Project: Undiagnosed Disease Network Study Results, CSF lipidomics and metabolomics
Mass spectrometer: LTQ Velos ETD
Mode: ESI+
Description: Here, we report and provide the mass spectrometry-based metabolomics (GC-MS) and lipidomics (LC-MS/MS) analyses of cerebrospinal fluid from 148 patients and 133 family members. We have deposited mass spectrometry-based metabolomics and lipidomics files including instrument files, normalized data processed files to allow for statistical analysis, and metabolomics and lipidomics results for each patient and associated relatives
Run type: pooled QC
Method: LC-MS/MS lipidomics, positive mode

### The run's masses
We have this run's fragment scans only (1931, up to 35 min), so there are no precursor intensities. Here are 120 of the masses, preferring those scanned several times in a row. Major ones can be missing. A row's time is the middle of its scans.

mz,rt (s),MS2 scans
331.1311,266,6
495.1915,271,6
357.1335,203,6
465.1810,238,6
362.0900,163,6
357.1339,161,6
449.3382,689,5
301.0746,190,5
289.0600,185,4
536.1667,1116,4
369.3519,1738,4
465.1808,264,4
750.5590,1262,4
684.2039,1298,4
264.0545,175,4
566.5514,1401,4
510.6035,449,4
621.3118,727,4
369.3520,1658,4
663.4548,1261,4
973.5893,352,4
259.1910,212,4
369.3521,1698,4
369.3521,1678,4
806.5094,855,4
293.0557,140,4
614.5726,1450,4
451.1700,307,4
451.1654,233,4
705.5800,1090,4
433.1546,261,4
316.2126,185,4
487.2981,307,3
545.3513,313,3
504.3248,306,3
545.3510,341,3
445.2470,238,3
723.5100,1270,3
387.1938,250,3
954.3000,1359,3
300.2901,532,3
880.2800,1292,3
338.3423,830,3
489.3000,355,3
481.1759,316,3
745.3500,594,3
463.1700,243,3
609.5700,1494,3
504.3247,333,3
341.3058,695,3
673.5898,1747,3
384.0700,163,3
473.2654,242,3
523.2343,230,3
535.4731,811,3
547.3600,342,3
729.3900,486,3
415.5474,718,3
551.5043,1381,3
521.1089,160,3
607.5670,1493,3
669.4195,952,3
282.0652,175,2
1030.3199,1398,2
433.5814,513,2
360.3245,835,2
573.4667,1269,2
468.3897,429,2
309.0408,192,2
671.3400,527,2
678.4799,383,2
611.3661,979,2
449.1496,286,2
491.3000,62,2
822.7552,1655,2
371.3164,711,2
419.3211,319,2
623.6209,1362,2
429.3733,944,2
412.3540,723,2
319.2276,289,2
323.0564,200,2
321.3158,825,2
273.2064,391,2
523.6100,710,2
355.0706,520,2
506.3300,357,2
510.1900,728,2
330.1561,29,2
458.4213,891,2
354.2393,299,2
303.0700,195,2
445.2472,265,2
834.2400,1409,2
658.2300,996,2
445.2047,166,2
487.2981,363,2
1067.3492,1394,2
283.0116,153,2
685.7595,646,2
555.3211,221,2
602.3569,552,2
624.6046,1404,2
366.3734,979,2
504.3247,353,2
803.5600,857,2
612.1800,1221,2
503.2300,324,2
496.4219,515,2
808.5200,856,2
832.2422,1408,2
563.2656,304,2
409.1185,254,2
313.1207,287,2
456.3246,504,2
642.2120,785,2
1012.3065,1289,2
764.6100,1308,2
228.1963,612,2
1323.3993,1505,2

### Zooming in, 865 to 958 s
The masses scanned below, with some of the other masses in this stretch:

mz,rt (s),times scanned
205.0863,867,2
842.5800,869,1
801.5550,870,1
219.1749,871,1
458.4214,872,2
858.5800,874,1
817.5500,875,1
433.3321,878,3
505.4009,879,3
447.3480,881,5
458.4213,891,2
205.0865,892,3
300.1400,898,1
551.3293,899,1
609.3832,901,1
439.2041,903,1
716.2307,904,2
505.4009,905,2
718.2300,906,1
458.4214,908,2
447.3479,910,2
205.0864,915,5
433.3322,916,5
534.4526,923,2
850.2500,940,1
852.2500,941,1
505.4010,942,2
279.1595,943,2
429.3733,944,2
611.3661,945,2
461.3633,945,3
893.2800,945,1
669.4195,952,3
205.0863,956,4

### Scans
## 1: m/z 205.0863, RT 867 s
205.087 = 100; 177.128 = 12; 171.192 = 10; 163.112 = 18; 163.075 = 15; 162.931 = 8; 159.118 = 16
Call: Tentative composition C12H13O3+. A better scan would help confirm this.

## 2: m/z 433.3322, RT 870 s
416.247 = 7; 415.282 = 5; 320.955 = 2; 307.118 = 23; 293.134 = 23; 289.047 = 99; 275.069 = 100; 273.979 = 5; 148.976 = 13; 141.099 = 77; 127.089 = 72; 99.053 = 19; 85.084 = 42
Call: Tentative composition C27H45O4+. A better scan would help confirm this. Much of the strong signal is not assigned to this ion.

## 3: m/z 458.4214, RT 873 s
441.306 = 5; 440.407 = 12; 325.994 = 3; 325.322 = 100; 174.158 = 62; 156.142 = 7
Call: Tentative composition C27H56NO4+. A better scan would help confirm this.

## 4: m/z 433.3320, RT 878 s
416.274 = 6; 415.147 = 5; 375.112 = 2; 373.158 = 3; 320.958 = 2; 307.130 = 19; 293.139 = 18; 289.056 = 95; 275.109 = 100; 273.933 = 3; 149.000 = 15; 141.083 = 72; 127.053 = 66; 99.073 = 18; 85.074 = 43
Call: Tentative composition C27H45O4+. A better scan would help confirm this. Much of the strong signal is not assigned to this ion.

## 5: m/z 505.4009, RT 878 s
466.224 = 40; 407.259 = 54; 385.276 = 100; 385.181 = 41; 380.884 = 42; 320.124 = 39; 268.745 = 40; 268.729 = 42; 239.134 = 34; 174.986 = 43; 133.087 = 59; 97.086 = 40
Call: Tentative composition C30H53N2O4+. A better scan would help confirm this.

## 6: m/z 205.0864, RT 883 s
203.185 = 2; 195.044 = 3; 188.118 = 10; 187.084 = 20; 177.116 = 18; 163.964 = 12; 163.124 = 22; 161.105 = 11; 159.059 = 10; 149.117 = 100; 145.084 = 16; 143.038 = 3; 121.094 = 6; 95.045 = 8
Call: The ion is C12H13O3+. A better scan would help confirm this. Much of the strong signal is not assigned to this ion.

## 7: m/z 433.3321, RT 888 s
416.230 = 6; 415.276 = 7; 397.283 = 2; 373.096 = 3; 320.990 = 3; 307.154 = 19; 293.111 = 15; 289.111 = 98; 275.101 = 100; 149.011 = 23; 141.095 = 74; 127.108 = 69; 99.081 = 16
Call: Tentative composition C27H45O4+. A better scan would help confirm this. Much of the strong signal is not assigned to this ion.

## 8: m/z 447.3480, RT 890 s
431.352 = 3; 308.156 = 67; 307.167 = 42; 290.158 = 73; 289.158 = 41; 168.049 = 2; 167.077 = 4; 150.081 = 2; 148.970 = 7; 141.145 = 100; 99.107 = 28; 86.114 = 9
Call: Tentative composition C28H47O4+. A better scan would help confirm this. Much of the strong signal is not assigned to this ion.

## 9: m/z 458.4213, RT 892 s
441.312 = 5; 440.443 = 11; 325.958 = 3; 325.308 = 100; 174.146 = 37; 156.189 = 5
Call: The ion is C27H56NO4+. A better scan would help confirm this.

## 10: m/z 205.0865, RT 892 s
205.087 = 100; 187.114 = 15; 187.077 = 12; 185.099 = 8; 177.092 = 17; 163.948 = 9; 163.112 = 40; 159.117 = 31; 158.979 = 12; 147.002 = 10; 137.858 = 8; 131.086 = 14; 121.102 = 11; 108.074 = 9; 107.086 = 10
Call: Tentative composition C12H13O3+. A better scan would help confirm this.

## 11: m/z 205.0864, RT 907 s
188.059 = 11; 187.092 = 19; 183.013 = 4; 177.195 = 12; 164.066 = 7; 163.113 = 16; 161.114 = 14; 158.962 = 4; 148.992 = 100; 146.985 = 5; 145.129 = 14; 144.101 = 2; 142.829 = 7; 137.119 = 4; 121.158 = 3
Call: Tentative composition C12H13O3+. A better scan would help confirm this. Much of the strong signal is not assigned to this ion.

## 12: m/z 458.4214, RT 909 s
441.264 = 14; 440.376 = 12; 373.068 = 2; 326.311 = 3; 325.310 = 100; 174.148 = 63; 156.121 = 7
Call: Tentative composition C27H56NO4+. Estimated probability 0.83.
Peak formulas, by exact mass: 174.148: C9H20NO2+; 325.310: C21H41O2+ (C6H15NO2 lost)

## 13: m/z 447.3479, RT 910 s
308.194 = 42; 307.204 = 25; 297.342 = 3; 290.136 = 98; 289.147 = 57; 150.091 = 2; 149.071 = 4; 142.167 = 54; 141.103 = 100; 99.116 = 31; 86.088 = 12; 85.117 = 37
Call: Tentative composition C28H47O4+. A better scan would help confirm this. Much of the strong signal is not assigned to this ion.

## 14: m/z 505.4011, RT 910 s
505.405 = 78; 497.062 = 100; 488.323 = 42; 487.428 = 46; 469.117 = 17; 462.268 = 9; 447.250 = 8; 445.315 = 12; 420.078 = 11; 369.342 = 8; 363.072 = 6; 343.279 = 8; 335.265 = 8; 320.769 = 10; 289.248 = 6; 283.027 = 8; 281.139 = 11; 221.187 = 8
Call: Tentative composition C30H53N2O4+. A better scan would help confirm this. Much of the strong signal is not assigned to this ion.

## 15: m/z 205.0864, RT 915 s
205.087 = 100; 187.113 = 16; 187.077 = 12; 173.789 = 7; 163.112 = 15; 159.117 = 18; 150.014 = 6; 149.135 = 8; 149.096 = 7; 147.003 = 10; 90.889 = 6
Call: Tentative composition C12H13O3+. A better scan would help confirm this.

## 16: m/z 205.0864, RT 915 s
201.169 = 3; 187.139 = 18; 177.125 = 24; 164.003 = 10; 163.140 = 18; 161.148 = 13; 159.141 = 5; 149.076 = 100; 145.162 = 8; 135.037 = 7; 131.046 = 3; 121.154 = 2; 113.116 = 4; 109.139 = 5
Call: Tentative composition C12H13O3+. A better scan would help confirm this. Much of the strong signal is not assigned to this ion.

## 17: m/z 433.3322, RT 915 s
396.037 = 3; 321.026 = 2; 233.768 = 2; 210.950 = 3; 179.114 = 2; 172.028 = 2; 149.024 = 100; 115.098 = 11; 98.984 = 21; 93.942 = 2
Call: Tentative composition C27H45O4+. Estimated probability 0.58.
Peak formulas, by exact mass: 149.024: C8H5O3+
Candidates for C27H44O4 [M+H]+, with the chance of each: 2-O-decyl 1-O-nonyl benzene-1,2-dicarboxylate, CCCCCCCCCCOC(=O)c1ccccc1C(=O)OCCCCCCCCC, p=0.16; none of these, p=0.84

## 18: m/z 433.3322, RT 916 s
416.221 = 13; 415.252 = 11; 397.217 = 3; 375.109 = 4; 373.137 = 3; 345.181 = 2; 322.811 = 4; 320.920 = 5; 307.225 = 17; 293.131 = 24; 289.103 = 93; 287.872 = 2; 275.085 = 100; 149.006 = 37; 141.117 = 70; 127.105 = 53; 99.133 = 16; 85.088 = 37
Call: Tentative composition C27H45O4+. A better scan would help confirm this. Much of the strong signal is not assigned to this ion.

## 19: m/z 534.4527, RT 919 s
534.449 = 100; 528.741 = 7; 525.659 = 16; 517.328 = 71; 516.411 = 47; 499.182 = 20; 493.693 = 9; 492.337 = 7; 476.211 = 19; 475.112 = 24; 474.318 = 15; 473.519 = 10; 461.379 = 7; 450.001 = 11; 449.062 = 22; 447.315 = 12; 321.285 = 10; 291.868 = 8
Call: Tentative composition C33H60NO4+. A better scan would help confirm this. Much of the strong signal is not assigned to this ion.

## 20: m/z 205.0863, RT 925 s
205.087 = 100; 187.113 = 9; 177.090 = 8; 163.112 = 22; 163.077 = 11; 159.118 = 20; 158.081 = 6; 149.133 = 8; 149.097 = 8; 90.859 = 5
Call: Tentative composition C12H13O3+. A better scan would help confirm this.

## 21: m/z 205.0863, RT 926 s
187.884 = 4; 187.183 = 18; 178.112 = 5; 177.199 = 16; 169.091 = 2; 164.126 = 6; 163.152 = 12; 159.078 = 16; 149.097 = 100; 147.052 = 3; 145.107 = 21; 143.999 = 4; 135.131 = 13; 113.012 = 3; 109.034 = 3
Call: Tentative composition C12H13O3+. Estimated probability 0.79.
Peak formulas, by exact mass: 149.097: C10H13O+ (C2O2 lost)
Candidates for C12H12O3 [M+H]+, with the chance of each: CC(C=O)=Cc1ccc(C=C(C)C=O)o1, p=0.11; 4-ethyl-7-methoxycoumarin, CCc1cc(=O)oc2cc(OC)ccc12, p=0.10; 4-ethyl-8-hydroxy-3-methylchromen-2-one, CCc1c(C)c(=O)oc2c(O)cccc12, p=0.06; none of these, p=0.73

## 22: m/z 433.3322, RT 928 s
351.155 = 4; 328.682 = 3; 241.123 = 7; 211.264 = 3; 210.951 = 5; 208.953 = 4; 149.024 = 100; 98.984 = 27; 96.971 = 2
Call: Tentative composition C27H45O4+. Estimated probability 0.58.
Peak formulas, by exact mass: 149.024: C8H5O3+
Candidates for C27H44O4 [M+H]+, with the chance of each: 2-O-decyl 1-O-nonyl benzene-1,2-dicarboxylate, CCCCCCCCCCOC(=O)c1ccccc1C(=O)OCCCCCCCCC, p=0.16; none of these, p=0.84

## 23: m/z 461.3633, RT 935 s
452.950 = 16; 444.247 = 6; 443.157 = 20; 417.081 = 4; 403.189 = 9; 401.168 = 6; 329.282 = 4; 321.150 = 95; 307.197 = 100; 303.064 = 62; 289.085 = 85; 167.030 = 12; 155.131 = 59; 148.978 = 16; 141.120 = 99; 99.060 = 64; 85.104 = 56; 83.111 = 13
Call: The ion is C29H49O4+. A better scan would help confirm this. Much of the strong signal is not assigned to this ion.

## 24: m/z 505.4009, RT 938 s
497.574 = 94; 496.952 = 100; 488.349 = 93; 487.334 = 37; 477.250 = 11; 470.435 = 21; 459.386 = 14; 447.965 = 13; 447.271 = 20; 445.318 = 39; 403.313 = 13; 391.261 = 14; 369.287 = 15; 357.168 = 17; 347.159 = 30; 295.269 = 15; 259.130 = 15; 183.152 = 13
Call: Tentative composition C30H53N2O4+. A better scan would help confirm this. Much of the strong signal is not assigned to this ion.

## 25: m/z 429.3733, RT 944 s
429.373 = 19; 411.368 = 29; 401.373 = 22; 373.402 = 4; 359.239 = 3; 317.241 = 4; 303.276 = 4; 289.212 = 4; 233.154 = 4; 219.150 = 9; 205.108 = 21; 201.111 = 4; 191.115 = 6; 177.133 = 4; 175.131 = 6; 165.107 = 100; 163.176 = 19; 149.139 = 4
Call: The ion is C29H49O2+. A better scan would help confirm this. Much of the strong signal is not assigned to this ion.

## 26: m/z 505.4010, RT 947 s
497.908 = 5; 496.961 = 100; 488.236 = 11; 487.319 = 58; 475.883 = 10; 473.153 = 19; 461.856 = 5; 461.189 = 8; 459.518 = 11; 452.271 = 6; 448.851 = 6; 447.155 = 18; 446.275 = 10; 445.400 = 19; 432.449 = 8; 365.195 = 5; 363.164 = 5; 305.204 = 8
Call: Tentative composition C30H53N2O4+. A better scan would help confirm this. Much of the strong signal is not assigned to this ion.

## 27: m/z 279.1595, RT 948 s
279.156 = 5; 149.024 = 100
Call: C16H23O4+; most likely C16H22O4 as [M+H]+. No structure assigned. Estimated probability 0.89. Class: Benzene and substituted derivatives.
Peak formulas, by exact mass: 149.024: C8H5O3+ (C8H18O lost)

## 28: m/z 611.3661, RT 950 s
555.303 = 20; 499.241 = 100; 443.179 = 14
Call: Tentative composition C40H52O3P+. Estimated probability 0.66. Class: Benzene and substituted derivatives.
Peak formulas, by exact mass: 443.179: C28H28O3P+ (C12H24 lost); 499.241: C32H36O3P+ (C8H16 lost); 555.303: C36H44O3P+ (C4H8 lost)
Candidates for C40H51O3P [M+H]+, with the chance of each: CC(C)(C)c1ccc(OP(Oc2ccc(-c3ccccc3)cc2)Oc2ccc(C(C)(C)C)cc2C(C)(C)C)c(C(C)(C)C)c1 (in silico), p=0.10; none of these, p=0.90

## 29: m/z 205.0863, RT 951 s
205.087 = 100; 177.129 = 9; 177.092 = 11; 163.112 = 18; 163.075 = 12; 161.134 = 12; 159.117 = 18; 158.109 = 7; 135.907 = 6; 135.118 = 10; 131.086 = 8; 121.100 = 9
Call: Tentative composition C12H13O3+. A better scan would help confirm this.

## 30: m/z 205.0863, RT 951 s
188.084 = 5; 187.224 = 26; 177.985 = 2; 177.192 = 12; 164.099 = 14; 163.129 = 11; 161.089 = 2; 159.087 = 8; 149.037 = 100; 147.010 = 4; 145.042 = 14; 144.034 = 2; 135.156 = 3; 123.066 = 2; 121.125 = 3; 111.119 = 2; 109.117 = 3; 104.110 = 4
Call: The ion is C12H13O3+. A better scan would help confirm this.

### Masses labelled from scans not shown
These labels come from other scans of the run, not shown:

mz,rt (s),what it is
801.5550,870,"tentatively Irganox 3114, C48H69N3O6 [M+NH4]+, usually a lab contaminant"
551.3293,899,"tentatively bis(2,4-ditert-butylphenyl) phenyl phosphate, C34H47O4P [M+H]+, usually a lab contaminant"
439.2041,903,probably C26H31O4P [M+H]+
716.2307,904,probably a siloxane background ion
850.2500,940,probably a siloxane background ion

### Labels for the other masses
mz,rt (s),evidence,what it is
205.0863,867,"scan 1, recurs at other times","tentatively C12H13O3+ (perhaps background, or a peak's tail)"
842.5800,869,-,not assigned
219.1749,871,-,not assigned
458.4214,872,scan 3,tentatively C27H56NO4+
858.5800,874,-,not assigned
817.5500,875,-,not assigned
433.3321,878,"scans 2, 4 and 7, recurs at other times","tentatively C27H45O4+ (the spectrum may be mixed) (perhaps background, or a peak's tail)"
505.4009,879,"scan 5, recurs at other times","tentatively C30H53N2O4+ (perhaps background, or a peak's tail)"
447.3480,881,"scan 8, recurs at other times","tentatively C28H47O4+ (the spectrum may be mixed) (perhaps background, or a peak's tail)"
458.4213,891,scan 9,probably C27H56NO4+
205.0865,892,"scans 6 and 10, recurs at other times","probably C12H13O3+ (the spectrum may be mixed) (perhaps background, or a peak's tail)"
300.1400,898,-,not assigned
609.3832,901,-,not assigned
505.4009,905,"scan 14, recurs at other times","tentatively C30H53N2O4+ (the spectrum may be mixed) (perhaps background, or a peak's tail)"
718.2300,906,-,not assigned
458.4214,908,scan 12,tentatively C27H56NO4+
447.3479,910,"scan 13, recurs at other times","tentatively C28H47O4+ (the spectrum may be mixed) (perhaps background, or a peak's tail)"
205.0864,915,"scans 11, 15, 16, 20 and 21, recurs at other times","tentatively C12H13O3+ (the spectrum may be mixed) (perhaps background, or a peak's tail)"
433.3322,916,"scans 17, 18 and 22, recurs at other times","tentatively C27H45O4+ (perhaps background, or a peak's tail)"
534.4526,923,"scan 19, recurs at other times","tentatively C33H60NO4+ (the spectrum may be mixed) (perhaps background, or a peak's tail)"
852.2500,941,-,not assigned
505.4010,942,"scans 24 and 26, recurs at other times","tentatively C30H53N2O4+ (the spectrum may be mixed) (perhaps background, or a peak's tail)"
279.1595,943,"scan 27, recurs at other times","probably C16H22O4 [M+H]+ (perhaps background, or a peak's tail)"
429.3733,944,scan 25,probably C29H49O2+ (the spectrum may be mixed)
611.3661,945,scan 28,tentatively C40H52O3P+
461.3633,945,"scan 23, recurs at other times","probably C29H49O4+ (the spectrum may be mixed) (perhaps background, or a peak's tail)"
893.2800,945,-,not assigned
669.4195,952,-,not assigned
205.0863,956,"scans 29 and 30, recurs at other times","tentatively C12H13O3+ (perhaps background, or a peak's tail)"